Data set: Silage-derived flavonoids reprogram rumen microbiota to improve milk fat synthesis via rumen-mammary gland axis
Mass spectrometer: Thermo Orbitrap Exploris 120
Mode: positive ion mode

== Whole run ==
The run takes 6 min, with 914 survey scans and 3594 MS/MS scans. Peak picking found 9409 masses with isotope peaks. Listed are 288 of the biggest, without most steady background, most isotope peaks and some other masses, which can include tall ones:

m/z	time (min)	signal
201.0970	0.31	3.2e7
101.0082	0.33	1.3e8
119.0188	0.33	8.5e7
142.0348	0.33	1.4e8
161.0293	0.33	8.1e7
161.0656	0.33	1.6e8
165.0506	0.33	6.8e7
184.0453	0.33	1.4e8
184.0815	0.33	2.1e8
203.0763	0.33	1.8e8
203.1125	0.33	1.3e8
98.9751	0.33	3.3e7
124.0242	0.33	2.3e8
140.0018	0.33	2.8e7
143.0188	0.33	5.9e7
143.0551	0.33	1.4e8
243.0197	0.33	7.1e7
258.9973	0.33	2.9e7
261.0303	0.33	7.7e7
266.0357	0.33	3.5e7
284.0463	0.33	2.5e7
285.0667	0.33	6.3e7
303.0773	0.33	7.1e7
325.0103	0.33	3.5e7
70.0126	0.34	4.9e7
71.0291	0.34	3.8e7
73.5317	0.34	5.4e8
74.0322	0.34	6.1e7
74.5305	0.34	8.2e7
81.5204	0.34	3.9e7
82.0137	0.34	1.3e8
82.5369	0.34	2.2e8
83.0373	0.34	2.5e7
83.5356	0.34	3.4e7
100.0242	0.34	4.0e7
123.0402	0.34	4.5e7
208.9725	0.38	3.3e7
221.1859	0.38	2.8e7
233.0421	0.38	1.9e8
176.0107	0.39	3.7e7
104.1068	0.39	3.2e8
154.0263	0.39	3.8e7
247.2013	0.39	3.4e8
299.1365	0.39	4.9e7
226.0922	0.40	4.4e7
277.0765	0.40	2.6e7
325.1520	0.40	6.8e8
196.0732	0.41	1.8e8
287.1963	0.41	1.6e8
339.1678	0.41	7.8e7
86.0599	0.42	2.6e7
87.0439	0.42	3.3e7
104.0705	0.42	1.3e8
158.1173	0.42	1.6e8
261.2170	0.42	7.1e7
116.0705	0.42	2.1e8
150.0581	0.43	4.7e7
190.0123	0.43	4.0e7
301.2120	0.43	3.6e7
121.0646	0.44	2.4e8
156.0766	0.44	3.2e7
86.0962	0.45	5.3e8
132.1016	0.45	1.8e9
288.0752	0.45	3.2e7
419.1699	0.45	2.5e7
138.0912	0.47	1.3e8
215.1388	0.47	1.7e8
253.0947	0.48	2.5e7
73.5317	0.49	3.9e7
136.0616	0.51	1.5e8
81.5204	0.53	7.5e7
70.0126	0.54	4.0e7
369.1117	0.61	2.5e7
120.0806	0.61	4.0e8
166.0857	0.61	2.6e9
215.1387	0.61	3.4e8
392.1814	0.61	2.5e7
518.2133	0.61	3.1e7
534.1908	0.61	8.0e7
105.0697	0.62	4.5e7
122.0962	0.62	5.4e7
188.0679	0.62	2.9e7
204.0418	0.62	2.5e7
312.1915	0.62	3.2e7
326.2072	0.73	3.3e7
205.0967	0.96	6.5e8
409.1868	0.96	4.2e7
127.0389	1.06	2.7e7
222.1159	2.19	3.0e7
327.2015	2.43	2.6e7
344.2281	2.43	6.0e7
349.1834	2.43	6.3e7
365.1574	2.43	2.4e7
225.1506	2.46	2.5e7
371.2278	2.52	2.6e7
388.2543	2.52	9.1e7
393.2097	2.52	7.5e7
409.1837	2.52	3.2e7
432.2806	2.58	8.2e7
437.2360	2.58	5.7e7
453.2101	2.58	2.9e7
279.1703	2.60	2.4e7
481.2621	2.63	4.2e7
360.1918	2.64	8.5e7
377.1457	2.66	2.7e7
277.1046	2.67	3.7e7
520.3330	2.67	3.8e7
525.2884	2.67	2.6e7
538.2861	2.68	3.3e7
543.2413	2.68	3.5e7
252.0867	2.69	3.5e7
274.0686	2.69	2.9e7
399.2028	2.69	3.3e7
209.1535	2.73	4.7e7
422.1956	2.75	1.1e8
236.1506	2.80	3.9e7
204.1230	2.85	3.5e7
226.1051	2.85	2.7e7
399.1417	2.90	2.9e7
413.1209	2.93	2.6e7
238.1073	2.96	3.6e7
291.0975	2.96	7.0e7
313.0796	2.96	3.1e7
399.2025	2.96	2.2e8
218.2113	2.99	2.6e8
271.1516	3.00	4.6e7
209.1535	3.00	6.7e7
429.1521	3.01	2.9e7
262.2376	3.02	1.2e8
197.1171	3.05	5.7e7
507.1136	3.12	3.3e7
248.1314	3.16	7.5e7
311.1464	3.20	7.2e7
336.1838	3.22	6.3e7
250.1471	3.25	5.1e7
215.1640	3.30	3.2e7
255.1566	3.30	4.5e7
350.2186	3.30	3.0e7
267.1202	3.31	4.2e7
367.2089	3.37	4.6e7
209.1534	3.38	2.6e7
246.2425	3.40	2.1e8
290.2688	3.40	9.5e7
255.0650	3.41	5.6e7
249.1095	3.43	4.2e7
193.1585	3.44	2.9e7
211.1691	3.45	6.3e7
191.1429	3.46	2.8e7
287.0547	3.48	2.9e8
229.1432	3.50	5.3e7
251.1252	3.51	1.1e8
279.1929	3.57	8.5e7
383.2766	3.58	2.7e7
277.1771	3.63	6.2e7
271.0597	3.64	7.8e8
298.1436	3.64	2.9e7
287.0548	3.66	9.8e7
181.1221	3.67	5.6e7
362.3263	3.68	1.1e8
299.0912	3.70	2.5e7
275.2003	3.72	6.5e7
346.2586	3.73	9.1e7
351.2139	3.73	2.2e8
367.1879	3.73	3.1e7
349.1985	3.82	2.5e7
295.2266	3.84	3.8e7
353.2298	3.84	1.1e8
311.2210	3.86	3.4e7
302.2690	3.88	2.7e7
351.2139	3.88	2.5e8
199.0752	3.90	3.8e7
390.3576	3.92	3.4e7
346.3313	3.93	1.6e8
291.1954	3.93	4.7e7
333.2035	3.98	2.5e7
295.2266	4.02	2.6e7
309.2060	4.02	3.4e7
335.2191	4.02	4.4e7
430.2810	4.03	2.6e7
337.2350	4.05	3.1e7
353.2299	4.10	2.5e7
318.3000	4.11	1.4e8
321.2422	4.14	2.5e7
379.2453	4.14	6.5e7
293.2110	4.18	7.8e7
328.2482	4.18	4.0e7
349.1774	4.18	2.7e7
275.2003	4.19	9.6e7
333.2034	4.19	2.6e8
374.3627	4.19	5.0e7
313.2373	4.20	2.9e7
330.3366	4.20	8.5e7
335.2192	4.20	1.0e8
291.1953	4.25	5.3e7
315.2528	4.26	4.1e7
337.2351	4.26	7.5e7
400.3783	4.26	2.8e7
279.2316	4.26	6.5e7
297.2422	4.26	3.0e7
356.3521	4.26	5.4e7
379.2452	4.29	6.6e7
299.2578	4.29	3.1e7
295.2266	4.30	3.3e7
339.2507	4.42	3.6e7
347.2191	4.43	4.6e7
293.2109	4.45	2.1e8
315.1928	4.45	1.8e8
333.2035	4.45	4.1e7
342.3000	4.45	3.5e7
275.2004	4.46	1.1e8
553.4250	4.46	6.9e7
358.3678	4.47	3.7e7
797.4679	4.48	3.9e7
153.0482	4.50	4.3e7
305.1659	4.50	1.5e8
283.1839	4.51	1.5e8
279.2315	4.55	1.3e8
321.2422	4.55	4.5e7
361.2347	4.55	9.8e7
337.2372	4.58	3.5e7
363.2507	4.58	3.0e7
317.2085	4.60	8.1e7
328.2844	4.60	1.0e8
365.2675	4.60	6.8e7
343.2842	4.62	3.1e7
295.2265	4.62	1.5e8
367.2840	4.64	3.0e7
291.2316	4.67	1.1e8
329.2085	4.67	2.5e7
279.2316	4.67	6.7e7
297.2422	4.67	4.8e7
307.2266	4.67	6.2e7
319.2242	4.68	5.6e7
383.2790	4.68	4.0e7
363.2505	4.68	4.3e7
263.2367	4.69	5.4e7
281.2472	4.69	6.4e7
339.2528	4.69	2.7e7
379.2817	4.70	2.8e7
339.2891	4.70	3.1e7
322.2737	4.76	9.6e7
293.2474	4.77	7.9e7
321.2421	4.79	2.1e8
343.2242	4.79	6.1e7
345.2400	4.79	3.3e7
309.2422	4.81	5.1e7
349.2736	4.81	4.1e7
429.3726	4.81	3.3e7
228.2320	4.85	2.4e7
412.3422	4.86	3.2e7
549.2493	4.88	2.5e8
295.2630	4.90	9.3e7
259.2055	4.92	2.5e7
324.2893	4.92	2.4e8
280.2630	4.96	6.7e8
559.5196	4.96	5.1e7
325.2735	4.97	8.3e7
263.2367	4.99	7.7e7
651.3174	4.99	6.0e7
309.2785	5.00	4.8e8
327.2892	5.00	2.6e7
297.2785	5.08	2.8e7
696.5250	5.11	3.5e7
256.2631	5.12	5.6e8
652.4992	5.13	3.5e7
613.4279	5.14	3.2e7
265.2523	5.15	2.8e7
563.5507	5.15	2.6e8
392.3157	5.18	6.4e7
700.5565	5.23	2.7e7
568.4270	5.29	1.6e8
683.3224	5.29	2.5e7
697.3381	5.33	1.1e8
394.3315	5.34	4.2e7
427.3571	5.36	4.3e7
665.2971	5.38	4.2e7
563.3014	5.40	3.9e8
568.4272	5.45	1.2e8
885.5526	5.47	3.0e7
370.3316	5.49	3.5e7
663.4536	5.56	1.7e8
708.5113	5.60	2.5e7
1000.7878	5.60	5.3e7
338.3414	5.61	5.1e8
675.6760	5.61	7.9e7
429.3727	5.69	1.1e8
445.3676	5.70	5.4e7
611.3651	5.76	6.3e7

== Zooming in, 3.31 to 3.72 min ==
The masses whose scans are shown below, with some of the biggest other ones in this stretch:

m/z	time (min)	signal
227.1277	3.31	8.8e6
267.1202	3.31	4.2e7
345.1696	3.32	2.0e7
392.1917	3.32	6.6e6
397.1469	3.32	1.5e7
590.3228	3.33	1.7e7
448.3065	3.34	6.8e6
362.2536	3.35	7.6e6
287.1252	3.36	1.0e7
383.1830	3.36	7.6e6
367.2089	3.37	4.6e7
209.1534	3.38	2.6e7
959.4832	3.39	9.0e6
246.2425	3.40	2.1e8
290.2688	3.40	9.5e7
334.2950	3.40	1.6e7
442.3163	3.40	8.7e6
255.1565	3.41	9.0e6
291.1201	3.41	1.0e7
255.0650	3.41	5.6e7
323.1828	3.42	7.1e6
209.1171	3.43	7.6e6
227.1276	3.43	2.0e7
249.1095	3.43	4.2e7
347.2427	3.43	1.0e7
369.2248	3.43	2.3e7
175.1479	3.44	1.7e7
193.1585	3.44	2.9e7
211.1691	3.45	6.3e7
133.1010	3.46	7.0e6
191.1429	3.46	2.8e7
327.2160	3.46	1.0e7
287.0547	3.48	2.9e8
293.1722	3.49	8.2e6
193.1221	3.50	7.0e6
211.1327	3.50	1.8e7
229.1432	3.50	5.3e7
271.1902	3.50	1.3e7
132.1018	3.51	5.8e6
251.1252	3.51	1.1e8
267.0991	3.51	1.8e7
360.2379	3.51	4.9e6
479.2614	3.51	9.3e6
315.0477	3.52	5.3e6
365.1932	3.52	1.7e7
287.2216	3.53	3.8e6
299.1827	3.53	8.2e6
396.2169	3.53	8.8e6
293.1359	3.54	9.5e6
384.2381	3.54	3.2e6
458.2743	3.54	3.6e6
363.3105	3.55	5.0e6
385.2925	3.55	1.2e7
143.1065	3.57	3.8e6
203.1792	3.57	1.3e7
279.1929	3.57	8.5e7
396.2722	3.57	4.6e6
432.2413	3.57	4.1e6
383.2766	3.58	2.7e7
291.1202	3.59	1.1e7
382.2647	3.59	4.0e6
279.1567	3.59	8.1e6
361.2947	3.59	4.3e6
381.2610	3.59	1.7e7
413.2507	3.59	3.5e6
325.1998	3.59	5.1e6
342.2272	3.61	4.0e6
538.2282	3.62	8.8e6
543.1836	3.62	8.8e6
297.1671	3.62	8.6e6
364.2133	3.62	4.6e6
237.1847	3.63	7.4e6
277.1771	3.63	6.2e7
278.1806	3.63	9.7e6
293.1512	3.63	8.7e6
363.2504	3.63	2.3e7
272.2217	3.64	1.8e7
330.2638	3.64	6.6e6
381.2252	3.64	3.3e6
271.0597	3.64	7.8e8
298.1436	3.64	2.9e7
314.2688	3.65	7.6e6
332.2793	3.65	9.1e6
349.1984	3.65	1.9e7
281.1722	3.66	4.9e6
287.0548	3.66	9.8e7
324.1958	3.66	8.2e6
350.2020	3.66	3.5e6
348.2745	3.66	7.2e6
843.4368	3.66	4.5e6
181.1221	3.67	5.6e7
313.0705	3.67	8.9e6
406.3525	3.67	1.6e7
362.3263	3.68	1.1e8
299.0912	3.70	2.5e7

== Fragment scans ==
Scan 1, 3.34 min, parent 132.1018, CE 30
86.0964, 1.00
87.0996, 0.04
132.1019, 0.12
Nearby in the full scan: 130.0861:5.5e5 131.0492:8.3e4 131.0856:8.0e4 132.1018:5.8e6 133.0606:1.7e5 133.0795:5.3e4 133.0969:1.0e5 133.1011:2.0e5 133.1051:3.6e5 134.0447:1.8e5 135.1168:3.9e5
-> Ion C6H14NO2+, likely [M+H]+ of C6H13NO2; structure open. Likely class: Carboxylic acids and derivatives.
Candidates for C6H13NO2 [M+H]+, with the chance of each:
Leucine, CC(C)CC(N)C(=O)O: 28%
Isoleucine, CCC(C)C(N)C(=O)O: 8%
other: 64%
Peaks:
86.0964: C5H12N+ loss of CH2O2
132.1019: precursor

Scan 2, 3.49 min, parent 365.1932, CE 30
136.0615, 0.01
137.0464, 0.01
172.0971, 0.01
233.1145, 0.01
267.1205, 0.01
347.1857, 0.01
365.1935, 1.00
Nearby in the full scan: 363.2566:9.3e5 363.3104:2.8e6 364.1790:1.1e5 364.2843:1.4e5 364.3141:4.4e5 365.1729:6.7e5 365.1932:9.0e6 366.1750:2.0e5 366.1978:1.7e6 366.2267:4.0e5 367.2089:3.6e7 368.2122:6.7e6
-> Ion formula C18H30NaO6+; adduct and structure open. A better scan would help confirm this.

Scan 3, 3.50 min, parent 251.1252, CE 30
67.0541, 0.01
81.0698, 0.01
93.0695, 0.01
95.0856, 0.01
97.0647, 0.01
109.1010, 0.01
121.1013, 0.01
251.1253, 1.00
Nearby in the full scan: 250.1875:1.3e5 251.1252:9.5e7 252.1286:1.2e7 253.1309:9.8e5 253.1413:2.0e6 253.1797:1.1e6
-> Probably FA 12:2;O2, C12H20O4, as [M+Na]+. Another ion of the same compound would help confirm this.
Peaks:
67.0541: C5H7+
81.0698: C6H9+
93.0695: C7H9+
95.0856: C7H11+
97.0647: C6H9O+
109.1010: C8H13+
121.1013: C9H13+
251.1253: precursor

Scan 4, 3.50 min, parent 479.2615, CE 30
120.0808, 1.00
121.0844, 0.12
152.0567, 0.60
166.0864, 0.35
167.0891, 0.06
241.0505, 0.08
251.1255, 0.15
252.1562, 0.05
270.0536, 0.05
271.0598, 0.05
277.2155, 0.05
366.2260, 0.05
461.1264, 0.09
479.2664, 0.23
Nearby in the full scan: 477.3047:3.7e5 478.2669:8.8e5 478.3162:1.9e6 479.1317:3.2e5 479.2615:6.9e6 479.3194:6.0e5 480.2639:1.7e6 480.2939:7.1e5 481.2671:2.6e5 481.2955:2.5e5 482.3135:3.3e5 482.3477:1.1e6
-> Low-mass fragments fit 120.0808 C8H10N+. Commonly read as 120.0808 (phenylalanine immonium), though other structures fit.

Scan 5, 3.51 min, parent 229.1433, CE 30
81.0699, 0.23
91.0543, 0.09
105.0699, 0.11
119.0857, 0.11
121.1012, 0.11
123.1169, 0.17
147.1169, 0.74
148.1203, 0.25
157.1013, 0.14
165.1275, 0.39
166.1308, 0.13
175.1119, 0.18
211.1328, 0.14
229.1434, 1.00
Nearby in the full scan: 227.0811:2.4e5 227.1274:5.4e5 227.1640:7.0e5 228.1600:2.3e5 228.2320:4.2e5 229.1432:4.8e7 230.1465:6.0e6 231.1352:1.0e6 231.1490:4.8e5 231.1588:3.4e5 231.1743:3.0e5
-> Appears at about the same time as scan 3, and the two masses fit one molecule, C12H20O4, as [M+Na]+ there and [M+H]+ here. Probably FA 12:2;O2, C12H20O4, as [M+H]+.
Peaks:
81.0699: C6H9+
91.0543: C7H7+
105.0699: C8H9+
119.0857: C9H11+
121.1012: C9H13+
123.1169: C9H15+
147.1169: C11H15+
157.1013: C12H13+
165.1275: C11H17O+ loss of CH2O2 + H2O
175.1119: C12H15O+ loss of 3 H2O
211.1328: C12H19O3+ loss of H2O
229.1434: precursor

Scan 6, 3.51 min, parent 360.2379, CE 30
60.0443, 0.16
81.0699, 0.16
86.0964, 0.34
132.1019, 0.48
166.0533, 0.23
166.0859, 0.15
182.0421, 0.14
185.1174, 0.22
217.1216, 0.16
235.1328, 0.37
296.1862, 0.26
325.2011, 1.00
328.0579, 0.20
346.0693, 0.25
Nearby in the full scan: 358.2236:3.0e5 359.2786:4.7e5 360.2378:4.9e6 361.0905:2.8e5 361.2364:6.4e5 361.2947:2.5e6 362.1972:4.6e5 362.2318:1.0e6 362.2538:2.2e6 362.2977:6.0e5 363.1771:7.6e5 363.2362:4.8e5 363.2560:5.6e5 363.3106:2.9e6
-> Best ion formula, uncertain: C18H34NO6+.
Peaks:
81.0699: C6H9+
166.0859: C9H12NO2+
185.1174: C10H17O3+
296.1862: C16H26NO4+
325.2011: C18H29O5+ loss of H2O + NH3

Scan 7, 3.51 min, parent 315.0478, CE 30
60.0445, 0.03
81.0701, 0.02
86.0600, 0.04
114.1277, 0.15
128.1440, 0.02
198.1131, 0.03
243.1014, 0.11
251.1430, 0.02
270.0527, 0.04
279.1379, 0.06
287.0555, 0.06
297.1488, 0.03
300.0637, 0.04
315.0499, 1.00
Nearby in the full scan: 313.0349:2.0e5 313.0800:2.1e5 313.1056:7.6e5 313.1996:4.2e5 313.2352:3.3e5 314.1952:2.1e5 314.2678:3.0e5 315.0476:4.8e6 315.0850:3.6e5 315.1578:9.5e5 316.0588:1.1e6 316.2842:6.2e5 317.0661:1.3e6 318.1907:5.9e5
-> Low-mass fragments fit 114.1277 C7H16N+, 86.0600 C4H8NO+, 81.0701 C6H9+, 60.0445 C2H6NO+.

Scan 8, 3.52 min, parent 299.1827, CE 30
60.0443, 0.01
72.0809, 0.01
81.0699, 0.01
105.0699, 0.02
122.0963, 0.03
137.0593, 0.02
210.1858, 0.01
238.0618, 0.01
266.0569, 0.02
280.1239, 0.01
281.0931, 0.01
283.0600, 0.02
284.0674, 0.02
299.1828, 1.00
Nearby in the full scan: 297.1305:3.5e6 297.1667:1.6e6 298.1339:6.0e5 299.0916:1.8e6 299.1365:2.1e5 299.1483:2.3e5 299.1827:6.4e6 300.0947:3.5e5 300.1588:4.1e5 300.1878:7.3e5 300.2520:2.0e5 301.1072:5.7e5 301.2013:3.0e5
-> Best ion formula, uncertain: C14H28NaO5+. Another ion of the same compound would help confirm this.

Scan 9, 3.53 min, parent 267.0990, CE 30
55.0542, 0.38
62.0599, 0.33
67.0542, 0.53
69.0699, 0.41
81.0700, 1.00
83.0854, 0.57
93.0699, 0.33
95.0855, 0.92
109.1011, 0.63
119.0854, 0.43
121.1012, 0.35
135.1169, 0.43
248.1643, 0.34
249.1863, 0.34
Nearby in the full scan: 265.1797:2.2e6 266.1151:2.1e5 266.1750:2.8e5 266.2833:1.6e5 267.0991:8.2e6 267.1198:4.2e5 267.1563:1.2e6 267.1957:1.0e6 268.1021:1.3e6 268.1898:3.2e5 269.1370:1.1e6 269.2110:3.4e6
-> Elutes with scan 3, and together they fit one molecule, C12H20O4, as [M+Na]+ there and [M+K]+ here. Going by this scan only: Low-mass fragments fit 121.1012 C9H13+, 119.0854 C9H11+, 109.1011 C8H13+, 95.0855 C7H11+, 93.0699 C7H9+, 83.0854 C6H11+, 81.0700 C6H9+, 69.0699 C5H9+, 67.0542 C5H7+, 62.0599 C2H8NO+, 55.0542 C4H7+.

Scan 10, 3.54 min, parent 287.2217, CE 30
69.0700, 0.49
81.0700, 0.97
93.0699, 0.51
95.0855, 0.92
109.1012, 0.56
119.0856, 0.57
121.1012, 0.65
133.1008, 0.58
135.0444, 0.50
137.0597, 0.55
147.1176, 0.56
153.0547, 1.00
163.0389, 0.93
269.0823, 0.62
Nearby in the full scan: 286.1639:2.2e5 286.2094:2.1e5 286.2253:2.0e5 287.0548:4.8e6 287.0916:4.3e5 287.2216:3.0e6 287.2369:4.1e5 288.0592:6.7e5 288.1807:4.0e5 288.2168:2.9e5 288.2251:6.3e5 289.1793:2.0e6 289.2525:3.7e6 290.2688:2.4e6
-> Ion C16H31O4+, likely [M+H]+ of C16H30O4; structure open. The spectrum may be mixed.
Peaks:
69.0700: C5H9+
81.0700: C6H9+
93.0699: C7H9+
95.0855: C7H11+
109.1012: C8H13+
119.0856: C9H11+
121.1012: C9H13+
133.1008: C10H13+
137.0597: C8H9O2+
147.1176: C11H15+

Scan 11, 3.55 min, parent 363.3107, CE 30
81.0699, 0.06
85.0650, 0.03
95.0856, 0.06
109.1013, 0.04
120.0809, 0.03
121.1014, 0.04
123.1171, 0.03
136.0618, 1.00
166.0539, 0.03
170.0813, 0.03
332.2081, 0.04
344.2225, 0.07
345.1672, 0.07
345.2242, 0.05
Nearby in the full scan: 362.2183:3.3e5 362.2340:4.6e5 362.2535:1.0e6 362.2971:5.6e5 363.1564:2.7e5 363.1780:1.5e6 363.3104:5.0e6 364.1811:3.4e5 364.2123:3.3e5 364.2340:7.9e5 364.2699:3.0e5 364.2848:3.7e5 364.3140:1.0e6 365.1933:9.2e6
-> Best ion formula, uncertain: C20H43O5+. This spectrum alone may not be enough to confirm it.

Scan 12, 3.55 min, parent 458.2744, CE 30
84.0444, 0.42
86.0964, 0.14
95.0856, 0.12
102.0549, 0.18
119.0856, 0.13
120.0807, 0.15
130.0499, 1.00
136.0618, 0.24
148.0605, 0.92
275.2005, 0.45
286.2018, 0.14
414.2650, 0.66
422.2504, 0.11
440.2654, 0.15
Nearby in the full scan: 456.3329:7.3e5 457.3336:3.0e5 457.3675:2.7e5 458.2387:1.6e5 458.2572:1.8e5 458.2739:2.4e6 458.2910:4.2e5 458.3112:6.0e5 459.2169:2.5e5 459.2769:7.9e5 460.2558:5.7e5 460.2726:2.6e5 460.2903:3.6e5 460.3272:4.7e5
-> Best ion formula, uncertain: C23H40NO8+.
Peaks:
84.0444: C4H6NO+
86.0964: C5H12N+
95.0856: C7H11+
102.0549: C4H8NO2+
119.0856: C9H11+
120.0807: C8H10N+
130.0499: C5H8NO3+
148.0605: C5H10NO4+
275.2005: C18H27O2+
286.2018: C15H28NO4+
440.2654: C23H38NO7+ loss of H2O

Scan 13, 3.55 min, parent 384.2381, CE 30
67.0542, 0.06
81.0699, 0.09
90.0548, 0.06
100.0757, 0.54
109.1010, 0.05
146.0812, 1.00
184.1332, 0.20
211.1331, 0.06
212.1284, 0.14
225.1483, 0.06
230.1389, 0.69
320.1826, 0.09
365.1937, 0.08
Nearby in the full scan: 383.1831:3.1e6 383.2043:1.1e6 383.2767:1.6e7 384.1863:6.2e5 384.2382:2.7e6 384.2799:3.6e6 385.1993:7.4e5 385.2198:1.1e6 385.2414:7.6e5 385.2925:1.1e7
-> Candidate ion formulas, none certain: C20H34NO6+ 0.90. If C20H34NO6+: assigned ions: 230.1389 C11H20NO4+, 225.1483 C13H21O3+, 212.1284 C11H18NO3+, 211.1331 C12H19O3+, 184.1332 C10H18NO2+, 109.1010 C8H13+, 81.0699 C6H9+, 67.0542 C5H7+. The spectrum may be mixed.

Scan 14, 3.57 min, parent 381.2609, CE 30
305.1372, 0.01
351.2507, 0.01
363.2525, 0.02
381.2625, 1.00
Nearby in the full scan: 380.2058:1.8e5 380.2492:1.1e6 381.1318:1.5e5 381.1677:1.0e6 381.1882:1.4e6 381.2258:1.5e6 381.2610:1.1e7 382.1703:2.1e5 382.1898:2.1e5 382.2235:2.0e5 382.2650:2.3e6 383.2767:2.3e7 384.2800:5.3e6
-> Best ion formula, uncertain: C20H38NaO5+.

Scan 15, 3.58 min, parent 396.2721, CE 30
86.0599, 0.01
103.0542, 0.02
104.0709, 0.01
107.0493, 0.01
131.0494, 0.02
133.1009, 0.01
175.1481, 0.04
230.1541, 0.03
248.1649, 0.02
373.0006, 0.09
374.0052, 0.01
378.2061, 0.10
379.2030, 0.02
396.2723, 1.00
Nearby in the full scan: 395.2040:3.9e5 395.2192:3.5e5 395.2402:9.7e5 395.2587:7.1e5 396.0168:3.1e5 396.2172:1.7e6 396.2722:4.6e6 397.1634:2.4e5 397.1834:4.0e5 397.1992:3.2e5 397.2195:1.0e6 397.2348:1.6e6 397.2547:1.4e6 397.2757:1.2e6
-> Low-mass fragments fit 133.1009 C10H13+, 107.0493 C7H7O+, 104.0709 C4H10NO2+, 103.0542 C8H7+, 86.0599 C4H8NO+.

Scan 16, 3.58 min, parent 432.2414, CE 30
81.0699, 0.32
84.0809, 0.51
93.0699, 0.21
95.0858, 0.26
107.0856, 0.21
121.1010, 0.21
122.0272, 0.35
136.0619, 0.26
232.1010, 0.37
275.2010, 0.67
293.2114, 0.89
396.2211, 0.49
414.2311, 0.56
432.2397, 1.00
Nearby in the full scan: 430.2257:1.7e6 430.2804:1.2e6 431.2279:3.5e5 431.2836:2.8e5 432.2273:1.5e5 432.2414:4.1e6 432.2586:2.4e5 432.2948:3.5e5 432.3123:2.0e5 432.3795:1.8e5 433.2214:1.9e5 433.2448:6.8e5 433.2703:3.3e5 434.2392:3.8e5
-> Best ion formula, uncertain: C21H38NO6S+. Another ion of the same compound would help confirm this.
Peaks:
81.0699: C6H9+
84.0809: C5H10N+
93.0699: C7H9+
95.0858: C7H11+
107.0856: C8H11+
121.1010: C9H13+
122.0272: C3H8NO2S+
232.1010: C10H18NO3S+
275.2010: C18H27O2+
293.2114: C18H29O3+
396.2211: C21H34NO4S+ loss of 2 H2O
414.2311: C21H36NO5S+ loss of H2O
432.2397: precursor

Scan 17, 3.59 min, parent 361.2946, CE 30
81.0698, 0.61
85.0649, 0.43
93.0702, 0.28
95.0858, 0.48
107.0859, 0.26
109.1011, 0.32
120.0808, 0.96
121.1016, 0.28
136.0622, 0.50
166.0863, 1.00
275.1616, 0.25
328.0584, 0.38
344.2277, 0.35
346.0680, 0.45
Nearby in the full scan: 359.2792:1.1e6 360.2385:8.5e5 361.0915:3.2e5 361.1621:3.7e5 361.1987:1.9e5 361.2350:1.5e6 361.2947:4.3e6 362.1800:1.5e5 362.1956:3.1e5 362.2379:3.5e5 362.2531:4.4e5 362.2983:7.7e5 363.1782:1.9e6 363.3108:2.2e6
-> Low-mass fragments fit 121.1016 C9H13+, 120.0808 C8H10N+, 109.1011 C8H13+, 107.0859 C8H11+, 95.0858 C7H11+, 93.0702 C7H9+, 85.0649 C5H9O+, 81.0698 C6H9+. Commonly read as 120.0808 (phenylalanine immonium), though other structures fit.

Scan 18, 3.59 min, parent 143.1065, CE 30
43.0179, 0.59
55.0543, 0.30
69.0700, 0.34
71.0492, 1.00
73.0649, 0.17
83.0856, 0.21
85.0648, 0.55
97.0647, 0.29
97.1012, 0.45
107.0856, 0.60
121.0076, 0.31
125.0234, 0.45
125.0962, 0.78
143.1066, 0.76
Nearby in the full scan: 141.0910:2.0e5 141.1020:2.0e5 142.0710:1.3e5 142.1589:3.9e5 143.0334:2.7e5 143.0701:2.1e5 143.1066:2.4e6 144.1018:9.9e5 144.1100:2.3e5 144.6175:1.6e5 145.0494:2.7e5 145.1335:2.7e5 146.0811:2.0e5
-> Ion formula C8H15O2+; adduct and structure open.
Peaks:
43.0179: C2H3O+
55.0543: C4H7+ loss of C4H8O2
69.0700: C5H9+ loss of C3H6O2
71.0492: C4H7O+ loss of C4H8O
73.0649: C4H9O+ loss of C4H6O
83.0856: C6H11+ loss of C2H4O2
85.0648: C5H9O+ loss of C3H6O
97.0647: C6H9O+ loss of C2H6O
97.1012: C7H13+ loss of CH2O2
107.0856: C8H11+ loss of 2 H2O
125.0962: C8H13O+ loss of H2O
143.1066: precursor

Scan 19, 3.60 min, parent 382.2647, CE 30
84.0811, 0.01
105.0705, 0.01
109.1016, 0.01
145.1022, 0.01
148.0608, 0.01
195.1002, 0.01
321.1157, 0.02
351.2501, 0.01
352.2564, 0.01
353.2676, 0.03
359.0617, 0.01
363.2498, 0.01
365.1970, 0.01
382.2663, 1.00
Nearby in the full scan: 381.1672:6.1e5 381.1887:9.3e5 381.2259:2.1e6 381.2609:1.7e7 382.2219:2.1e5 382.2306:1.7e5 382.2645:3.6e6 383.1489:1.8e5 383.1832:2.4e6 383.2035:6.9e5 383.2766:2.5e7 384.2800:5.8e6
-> Low-mass fragments fit 148.0608 C5H10NO4+, 109.1016 C8H13+, 105.0705 C8H9+, 84.0811 C5H10N+. Commonly read as 84.0811 (lysine or pipecolate immonium), though other structures fit.

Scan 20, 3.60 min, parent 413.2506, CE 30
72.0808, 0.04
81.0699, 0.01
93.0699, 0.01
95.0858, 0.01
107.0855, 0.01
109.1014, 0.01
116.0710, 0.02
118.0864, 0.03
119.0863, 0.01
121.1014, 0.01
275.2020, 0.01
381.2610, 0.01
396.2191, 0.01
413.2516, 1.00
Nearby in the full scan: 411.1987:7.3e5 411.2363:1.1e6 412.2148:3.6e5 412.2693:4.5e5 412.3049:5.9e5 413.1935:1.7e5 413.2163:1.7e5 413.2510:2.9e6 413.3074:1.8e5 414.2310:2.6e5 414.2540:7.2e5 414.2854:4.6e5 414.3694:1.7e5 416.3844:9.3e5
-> Low-mass fragments fit 121.1014 C9H13+, 118.0864 C5H12NO2+, 116.0710 C5H10NO2+, 109.1014 C8H13+, 107.0855 C8H11+, 95.0858 C7H11+, 93.0699 C7H9+, 81.0699 C6H9+, 72.0808 C4H10N+.

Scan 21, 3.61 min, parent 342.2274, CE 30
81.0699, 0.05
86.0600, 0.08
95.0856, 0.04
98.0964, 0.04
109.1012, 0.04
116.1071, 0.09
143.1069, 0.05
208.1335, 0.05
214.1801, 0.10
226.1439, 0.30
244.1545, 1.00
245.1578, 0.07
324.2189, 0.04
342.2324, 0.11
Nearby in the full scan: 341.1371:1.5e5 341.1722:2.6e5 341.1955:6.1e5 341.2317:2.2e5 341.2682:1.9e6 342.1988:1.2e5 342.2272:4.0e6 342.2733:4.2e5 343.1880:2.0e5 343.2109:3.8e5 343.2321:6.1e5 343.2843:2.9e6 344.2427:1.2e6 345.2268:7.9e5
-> Best ion formula, uncertain: C18H32NO5+.
Peaks:
81.0699: C6H9+
86.0600: C4H8NO+
116.1071: C6H14NO+
143.1069: C8H15O2+
208.1335: C12H18NO2+
214.1801: C12H24NO2+
226.1439: C12H20NO3+
244.1545: C12H22NO4+ loss of C6H10O

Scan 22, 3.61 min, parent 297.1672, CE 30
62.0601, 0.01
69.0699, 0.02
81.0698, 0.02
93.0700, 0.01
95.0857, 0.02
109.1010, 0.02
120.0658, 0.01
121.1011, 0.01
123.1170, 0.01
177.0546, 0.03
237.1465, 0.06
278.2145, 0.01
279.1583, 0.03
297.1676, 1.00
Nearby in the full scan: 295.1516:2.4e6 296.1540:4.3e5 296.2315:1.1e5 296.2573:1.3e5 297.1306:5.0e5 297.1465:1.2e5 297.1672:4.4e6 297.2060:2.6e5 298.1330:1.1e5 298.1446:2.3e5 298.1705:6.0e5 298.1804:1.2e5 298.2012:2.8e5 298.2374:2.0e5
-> Ion formula C14H26NaO5+; adduct and structure open. Another ion of the same compound would help confirm this.
Peaks:
69.0699: C5H9+
81.0698: C6H9+
93.0700: C7H9+
95.0857: C7H11+
109.1010: C8H13+
121.1011: C9H13+
123.1170: C9H15+
237.1465: C12H22NaO3+ loss of C2H4O2
297.1676: precursor

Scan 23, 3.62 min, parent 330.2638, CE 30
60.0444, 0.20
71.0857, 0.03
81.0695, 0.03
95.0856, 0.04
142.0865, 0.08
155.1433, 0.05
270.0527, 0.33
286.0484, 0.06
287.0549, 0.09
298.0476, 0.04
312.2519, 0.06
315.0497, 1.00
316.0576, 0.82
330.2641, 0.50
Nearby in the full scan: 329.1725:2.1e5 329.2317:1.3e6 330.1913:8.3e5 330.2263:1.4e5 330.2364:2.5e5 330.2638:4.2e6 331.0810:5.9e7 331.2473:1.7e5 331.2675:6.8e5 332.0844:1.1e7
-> Best ion formula, uncertain: C18H36NO4+. Some main peaks are unassigned, so the spectrum may be mixed.

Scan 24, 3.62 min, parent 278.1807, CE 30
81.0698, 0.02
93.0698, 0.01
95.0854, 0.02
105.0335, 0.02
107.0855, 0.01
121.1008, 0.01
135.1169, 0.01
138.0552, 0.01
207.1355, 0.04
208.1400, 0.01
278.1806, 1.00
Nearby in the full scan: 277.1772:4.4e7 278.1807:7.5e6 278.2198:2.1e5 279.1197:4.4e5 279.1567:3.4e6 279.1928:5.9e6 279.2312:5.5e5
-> Best ion formula, uncertain: C15H26NaO3+. What was isolated is the M+1 isotope of that ion.

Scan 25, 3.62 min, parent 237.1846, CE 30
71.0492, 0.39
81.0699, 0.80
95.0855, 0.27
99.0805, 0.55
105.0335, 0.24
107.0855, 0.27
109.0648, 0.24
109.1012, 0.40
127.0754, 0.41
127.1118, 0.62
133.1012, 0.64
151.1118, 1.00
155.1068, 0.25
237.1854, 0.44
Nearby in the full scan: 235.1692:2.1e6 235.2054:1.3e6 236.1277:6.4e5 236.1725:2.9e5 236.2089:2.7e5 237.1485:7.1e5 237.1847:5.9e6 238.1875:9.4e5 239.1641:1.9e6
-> Ion formula C15H25O2+; adduct and structure open.
Peaks:
71.0492: C4H7O+
81.0699: C6H9+
95.0855: C7H11+
99.0805: C6H11O+
105.0335: C7H5O+
107.0855: C8H11+
109.0648: C7H9O+
109.1012: C8H13+
127.0754: C7H11O2+
127.1118: C8H15O+
133.1012: C10H13+
151.1118: C10H15O+ loss of C5H10O
155.1068: C9H15O2+ loss of C6H10
237.1854: precursor

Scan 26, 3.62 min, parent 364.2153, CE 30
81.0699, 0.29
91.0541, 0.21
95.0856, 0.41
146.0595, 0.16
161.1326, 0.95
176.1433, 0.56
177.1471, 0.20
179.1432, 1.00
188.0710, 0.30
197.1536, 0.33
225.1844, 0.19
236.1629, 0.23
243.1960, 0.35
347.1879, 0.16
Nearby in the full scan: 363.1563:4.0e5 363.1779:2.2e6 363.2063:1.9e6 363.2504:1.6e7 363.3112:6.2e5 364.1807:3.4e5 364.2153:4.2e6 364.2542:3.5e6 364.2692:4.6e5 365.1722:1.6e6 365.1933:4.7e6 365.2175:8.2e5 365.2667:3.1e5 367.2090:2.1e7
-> Best ion formula, uncertain: C17H34NO5S+. The spectrum may be mixed.
Peaks:
81.0699: C6H9+
91.0541: C7H7+
95.0856: C7H11+
146.0595: C9H8NO+
161.1326: C12H17+
176.1433: C12H18N+
179.1432: C12H19O+
197.1536: C12H21O2+
225.1844: C14H25O2+
243.1960: C14H27O3+
347.1879: C17H31O5S+ loss of NH3

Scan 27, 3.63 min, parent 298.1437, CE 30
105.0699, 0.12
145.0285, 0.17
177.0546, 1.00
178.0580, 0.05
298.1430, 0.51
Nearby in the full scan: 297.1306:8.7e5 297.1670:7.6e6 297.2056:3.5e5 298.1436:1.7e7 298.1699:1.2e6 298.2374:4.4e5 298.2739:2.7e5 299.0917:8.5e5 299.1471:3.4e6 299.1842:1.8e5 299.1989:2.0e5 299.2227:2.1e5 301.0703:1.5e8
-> Ion formula C18H20NO3+; adduct and structure open. Likely class: Cinnamic acids and derivatives.
Peaks:
105.0699: C8H9+
145.0285: C9H5O2+
177.0546: C10H9O3+
298.1430: precursor

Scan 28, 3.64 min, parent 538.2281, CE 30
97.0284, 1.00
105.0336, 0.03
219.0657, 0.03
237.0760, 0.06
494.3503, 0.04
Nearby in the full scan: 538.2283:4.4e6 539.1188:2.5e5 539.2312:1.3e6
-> Ion C26H36NO11+, likely [M+NH4]+ of C26H32O11; structure open. Likely class: Organooxygen compounds.
Candidates for C26H32O11 [M+NH4]+, with the chance of each:
O=C(OCC1(O)COC(OC2C(OCCc3ccccc3)OC(CO)C(O)C2O)C1O)c1ccccc1 (in silico): 7%
O=C(OCC1(O)COC(OCC2OC(OCCc3ccccc3)C(O)C(O)C2O)C1O)c1ccccc1 (in silico): 4%
other: 89%
Peaks:
97.0284: C5H5O2+
237.0760: C12H13O5+

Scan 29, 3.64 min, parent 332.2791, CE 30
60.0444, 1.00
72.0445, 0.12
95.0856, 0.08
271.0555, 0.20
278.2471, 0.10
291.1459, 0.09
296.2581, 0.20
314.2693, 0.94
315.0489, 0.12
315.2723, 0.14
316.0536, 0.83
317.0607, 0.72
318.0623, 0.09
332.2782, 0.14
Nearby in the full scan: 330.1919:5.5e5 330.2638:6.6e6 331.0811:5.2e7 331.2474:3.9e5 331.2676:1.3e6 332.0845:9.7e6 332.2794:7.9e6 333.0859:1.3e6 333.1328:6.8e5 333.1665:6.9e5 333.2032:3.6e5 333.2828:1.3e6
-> Ion C18H38NO4+, likely [M+H]+ of C18H37NO4; structure open. The spectrum may be mixed.
Candidates for C18H37NO4 [M+H]+, with the chance of each:
OCC(O)CCCCCCCCCCC1CCC(O)C(CO)N1: 15%
batzellaside A, CCCCCCCCCCC(O)CC1CC(O)C(O)C(CO)N1: 3%
other: 82%
Peaks:
60.0444: C2H6NO+
72.0445: C3H6NO+
95.0856: C7H11+
278.2471: C18H32NO+ loss of 3 H2O
296.2581: C18H34NO2+ loss of 2 H2O
314.2693: C18H36NO3+ loss of H2O
332.2782: precursor

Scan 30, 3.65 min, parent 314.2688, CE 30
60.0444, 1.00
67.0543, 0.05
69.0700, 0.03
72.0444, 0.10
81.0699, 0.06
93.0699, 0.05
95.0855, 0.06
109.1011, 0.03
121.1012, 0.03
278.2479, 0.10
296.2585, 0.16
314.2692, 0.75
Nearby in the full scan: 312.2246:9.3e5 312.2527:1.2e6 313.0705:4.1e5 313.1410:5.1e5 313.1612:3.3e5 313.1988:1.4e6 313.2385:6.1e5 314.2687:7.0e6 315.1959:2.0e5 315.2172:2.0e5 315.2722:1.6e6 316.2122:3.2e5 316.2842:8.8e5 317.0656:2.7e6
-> Comes out with scan 29, and together they fit one molecule, C18H37NO4, as [M+H]+ there and [M+H-H2O]+ here. The ion is then C18H36NO3+.
Peaks:
60.0444: C2H6NO+
67.0543: C5H7+
69.0700: C5H9+
81.0699: C6H9+
93.0699: C7H9+
95.0855: C7H11+
109.1011: C8H13+
121.1012: C9H13+
296.2585: C18H34NO2+ loss of H2O
314.2692: precursor

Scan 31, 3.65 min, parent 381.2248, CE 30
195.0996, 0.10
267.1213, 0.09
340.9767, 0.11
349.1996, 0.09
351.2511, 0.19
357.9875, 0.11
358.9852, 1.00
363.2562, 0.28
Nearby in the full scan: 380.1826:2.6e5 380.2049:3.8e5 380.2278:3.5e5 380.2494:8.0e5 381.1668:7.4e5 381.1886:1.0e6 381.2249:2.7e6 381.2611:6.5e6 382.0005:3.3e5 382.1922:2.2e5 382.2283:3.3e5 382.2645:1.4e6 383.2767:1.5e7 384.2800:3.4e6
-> Best ion formula, uncertain: C19H34NaO6+. Another ion of the same compound would help confirm this. The spectrum may be mixed.

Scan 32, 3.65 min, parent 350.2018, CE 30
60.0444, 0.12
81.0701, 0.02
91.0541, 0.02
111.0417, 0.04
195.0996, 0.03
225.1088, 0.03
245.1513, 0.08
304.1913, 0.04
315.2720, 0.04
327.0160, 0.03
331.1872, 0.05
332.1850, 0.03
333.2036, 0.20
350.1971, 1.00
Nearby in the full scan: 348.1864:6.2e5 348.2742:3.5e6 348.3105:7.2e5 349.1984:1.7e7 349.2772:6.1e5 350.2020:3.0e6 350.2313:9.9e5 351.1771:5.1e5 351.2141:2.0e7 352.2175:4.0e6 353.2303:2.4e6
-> Low-mass fragments fit 91.0541 C7H7+, 81.0701 C6H9+, 60.0444 C2H6NO+.

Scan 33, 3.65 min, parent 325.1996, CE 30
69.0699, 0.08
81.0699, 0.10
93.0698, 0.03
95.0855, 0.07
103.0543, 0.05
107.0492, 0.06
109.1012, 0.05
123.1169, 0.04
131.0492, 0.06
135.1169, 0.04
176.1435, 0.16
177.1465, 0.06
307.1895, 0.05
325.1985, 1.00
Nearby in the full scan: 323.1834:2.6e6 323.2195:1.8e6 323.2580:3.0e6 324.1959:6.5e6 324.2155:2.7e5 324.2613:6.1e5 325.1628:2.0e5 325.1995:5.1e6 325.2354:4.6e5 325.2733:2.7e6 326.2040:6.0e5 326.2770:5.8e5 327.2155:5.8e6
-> Losses from the precursor: H2O to 307.1895. Low-mass fragments fit 135.1169 C10H15+, 123.1169 C9H15+, 109.1012 C8H13+, 107.0492 C7H7O+, 103.0543 C8H7+, 95.0855 C7H11+, 93.0698 C7H9+, 81.0699 C6H9+, 69.0699 C5H9+.

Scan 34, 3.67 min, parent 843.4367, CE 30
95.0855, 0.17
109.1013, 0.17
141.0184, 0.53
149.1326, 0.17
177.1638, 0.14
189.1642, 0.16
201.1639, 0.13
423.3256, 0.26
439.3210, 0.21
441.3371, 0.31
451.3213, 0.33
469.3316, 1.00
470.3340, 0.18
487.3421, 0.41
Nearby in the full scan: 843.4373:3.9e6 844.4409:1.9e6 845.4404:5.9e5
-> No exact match. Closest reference: Hexopyranose, 1-O-[(3beta,5xi,9xi)-3-(hexopyranuronosyloxy)-23,24-dihydroxy-28-oxoolean-12-en-28-yl]-, CC1(C)CCC2(C(=O)OC3OC(CO)C(O)C(O)C3O)CCC3(C)C(=CCC4C5(C)CCC(OC6OC(C(=O)O)C(O)C(O)C6O)C(CO)(CO)C5CCC43C)C2C1 ([M+H]+ 827.4424), shifted by +15.9949 (+O). That gives C42H66O17 ([M+H]+). The scaffold is a hypothesis.
Peaks:
95.0855: C7H11+
109.1013: C8H13+
141.0184: C6H5O4+
149.1326: C11H17+
177.1638: C13H21+
189.1642: C14H21+
201.1639: C15H21+
423.3256: C29H43O2+
439.3210: C29H43O3+
441.3371: C29H45O3+
451.3213: C30H43O3+
469.3316: C30H45O4+
487.3421: C30H47O5+

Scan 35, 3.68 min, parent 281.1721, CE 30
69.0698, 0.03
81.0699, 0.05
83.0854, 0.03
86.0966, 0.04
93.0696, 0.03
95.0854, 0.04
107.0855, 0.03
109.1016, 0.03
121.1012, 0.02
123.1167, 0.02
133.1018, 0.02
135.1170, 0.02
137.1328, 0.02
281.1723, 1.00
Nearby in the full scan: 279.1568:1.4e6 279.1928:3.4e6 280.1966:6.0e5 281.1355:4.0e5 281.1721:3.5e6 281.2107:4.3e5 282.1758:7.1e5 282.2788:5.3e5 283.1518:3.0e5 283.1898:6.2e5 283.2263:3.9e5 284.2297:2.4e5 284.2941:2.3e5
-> Low-mass fragments fit 137.1328 C10H17+, 123.1167 C9H15+, 109.1016 C8H13+, 95.0854 C7H11+, 86.0966 C5H12N+, 83.0854 C6H11+, 81.0699 C6H9+, 69.0698 C5H9+. Commonly read as 86.0966 (leucine or isoleucine immonium), though other structures fit.

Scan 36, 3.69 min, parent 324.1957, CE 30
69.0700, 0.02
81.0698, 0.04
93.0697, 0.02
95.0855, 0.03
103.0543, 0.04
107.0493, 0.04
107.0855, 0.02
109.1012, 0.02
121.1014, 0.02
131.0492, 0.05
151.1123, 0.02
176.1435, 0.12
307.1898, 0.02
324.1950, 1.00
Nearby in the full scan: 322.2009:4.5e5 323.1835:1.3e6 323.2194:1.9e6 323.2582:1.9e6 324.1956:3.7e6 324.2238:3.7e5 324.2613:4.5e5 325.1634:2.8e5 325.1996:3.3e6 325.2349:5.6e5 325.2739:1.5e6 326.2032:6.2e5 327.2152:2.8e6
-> Low-mass fragments fit 151.1123 C10H15O+, 121.1014 C9H13+, 109.1012 C8H13+, 107.0855 C8H11+, 107.0493 C7H7O+, 103.0543 C8H7+, 95.0855 C7H11+, 93.0697 C7H9+, 81.0698 C6H9+, 69.0700 C5H9+.

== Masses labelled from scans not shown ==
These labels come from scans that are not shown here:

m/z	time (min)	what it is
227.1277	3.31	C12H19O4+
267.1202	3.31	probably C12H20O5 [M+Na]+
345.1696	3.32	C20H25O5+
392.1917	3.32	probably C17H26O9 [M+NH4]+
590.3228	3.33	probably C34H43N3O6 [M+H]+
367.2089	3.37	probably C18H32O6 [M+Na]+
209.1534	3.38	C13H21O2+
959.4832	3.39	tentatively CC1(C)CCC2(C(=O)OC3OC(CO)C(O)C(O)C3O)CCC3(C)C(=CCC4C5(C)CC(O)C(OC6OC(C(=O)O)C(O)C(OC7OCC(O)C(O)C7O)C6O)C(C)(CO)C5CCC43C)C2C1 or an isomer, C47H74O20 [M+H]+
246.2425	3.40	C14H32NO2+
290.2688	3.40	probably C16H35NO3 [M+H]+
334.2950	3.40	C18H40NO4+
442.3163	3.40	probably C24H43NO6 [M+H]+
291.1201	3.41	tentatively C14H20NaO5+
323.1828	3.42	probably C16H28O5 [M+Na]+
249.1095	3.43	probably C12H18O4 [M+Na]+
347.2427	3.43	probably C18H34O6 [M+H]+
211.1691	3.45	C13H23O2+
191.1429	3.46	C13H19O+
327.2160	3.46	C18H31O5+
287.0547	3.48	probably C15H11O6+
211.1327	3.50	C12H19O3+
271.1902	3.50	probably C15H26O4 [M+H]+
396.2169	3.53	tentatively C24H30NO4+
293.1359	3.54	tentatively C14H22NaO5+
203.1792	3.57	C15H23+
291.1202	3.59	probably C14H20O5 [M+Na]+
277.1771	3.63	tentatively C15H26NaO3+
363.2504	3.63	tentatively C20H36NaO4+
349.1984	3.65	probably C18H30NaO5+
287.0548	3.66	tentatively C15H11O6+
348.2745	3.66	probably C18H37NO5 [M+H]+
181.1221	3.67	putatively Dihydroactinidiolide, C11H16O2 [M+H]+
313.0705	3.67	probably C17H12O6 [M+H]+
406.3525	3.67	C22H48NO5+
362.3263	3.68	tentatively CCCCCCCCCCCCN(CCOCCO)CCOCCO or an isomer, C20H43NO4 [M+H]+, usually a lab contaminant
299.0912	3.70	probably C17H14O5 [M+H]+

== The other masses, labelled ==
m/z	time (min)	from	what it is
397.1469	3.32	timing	probably [M+Na]+ of the molecule that gives 392.1917 (C17H26O9)
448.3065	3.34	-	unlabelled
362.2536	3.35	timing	probably [M+NH4]+ of the molecule that gives 367.2089 (C18H32O6)
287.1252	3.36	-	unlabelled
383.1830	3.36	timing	probably [M+K]+ of the molecule that gives 367.2089 (C18H32O6)
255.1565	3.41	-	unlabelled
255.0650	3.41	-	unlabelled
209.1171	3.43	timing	probably [M+H-H2O]+ of the molecule that gives 249.1095 (C12H18O4)
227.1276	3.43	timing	probably [M+H]+ of the molecule that gives 249.1095 (C12H18O4)
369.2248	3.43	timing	probably [M+Na]+ of the molecule that gives 347.2427 (C18H34O6)
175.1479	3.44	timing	probably [M+H-2H2O]+ of the molecule that gives 211.1691 (C13H22O2)
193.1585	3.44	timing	probably [M+H-H2O]+ of the molecule that gives 211.1691 (C13H22O2)
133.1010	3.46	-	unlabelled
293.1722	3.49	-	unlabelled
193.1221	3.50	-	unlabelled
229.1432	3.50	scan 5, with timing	probably [M+H]+ of the molecule that gives 251.1252 (likely FA 12:2;O2)
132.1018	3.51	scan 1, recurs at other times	probably C6H13NO2 [M+H]+ (perhaps background, or a peak's tail)
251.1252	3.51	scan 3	likely FA 12:2;O2, C12H20O4 [M+Na]+
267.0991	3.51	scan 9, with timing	probably [M+K]+ of the molecule that gives 251.1252 (likely FA 12:2;O2)
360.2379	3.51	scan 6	tentatively C18H34NO6+
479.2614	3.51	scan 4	unlabelled
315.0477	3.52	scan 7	unlabelled
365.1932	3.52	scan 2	probably C18H30NaO6+
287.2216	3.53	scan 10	probably C16H30O4 [M+H]+ (the spectrum may be mixed)
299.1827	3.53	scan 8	tentatively C14H28NaO5+
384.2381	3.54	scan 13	unlabelled
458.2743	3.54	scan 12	tentatively C23H40NO8+
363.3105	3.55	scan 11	tentatively C20H43O5+
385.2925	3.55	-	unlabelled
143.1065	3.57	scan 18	C8H15O2+
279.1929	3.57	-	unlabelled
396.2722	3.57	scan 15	unlabelled
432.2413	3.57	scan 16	tentatively C21H38NO6S+
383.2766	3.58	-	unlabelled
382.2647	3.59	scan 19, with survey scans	probably an isotope peak of 381.2610
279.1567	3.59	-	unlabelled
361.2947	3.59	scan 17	unlabelled
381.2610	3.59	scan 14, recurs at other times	tentatively C20H38NaO5+ (perhaps background, or a peak's tail)
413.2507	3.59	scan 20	unlabelled
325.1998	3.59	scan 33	unlabelled
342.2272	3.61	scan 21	tentatively C18H32NO5+
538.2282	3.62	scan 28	probably C26H32O11 [M+NH4]+
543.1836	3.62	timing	probably [M+Na]+ of the molecule that gives 538.2282 (C26H32O11)
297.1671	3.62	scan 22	probably C14H26NaO5+
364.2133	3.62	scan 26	tentatively C17H34NO5S+ (the spectrum may be mixed)
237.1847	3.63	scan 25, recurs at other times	C15H25O2+ (perhaps background, or a peak's tail)
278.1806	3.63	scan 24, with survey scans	probably an isotope peak of 277.1771
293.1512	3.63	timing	probably [M+K]+ of the molecule that gives 277.1771 (tentatively C15H26O3)
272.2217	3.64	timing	probably [M+NH4]+ of the molecule that gives 277.1771 (tentatively C15H26O3)
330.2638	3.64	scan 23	tentatively C18H36NO4+ (the spectrum may be mixed)
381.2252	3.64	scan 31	tentatively C19H34NaO6+ (the spectrum may be mixed)
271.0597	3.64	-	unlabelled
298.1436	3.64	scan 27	C18H20NO3+
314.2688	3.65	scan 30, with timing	probably [M+H-H2O]+ of the molecule that gives 332.2793 (C18H37NO4)
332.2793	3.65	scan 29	probably C18H37NO4 [M+H]+ (the spectrum may be mixed)
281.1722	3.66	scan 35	unlabelled
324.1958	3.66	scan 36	unlabelled
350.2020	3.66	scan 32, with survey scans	probably an isotope peak of 349.1984
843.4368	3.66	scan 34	probably C42H66O17 [M+H]+

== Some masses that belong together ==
- At 3.32 min, 2 masses probably come from one molecule, C17H26O9: 392.1917 [M+NH4]+ and 397.1469 [M+Na]+.
- At 3.37 min, 3 masses probably come from one molecule, C18H32O6: 367.2089 [M+Na]+, 362.2536 [M+NH4]+ and 383.1830 [M+K]+.
- At 3.43 min, 3 masses probably come from one molecule, C12H18O4: 249.1095 [M+Na]+, 227.1276 [M+H]+ and 209.1171 [M+H-H2O]+.
- At 3.43 min, 2 masses probably come from one molecule, C18H34O6: 347.2427 [M+H]+ and 369.2248 [M+Na]+.
- At 3.45 min, 3 masses probably come from one molecule, C13H22O2: 211.1691 [M+H]+, 193.1585 [M+H-H2O]+ and 175.1479 [M+H-2H2O]+.
- At 3.51 min, 3 masses probably come from one molecule, likely FA 12:2;O2 (C12H20O4): 251.1252 [M+Na]+, 229.1432 [M+H]+ and 267.0991 [M+K]+.
- At 3.62 min, 2 masses probably come from one molecule, C26H32O11: 538.2282 [M+NH4]+ and 543.1836 [M+Na]+.
- At 3.63 min, 3 masses probably come from one molecule, C15H26O3: 277.1771 [M+Na]+, 272.2217 [M+NH4]+ and 293.1512 [M+K]+.
- At 3.65 min, 2 masses probably come from one molecule, C18H37NO4: 332.2793 [M+H]+ and 314.2688 [M+H-H2O]+.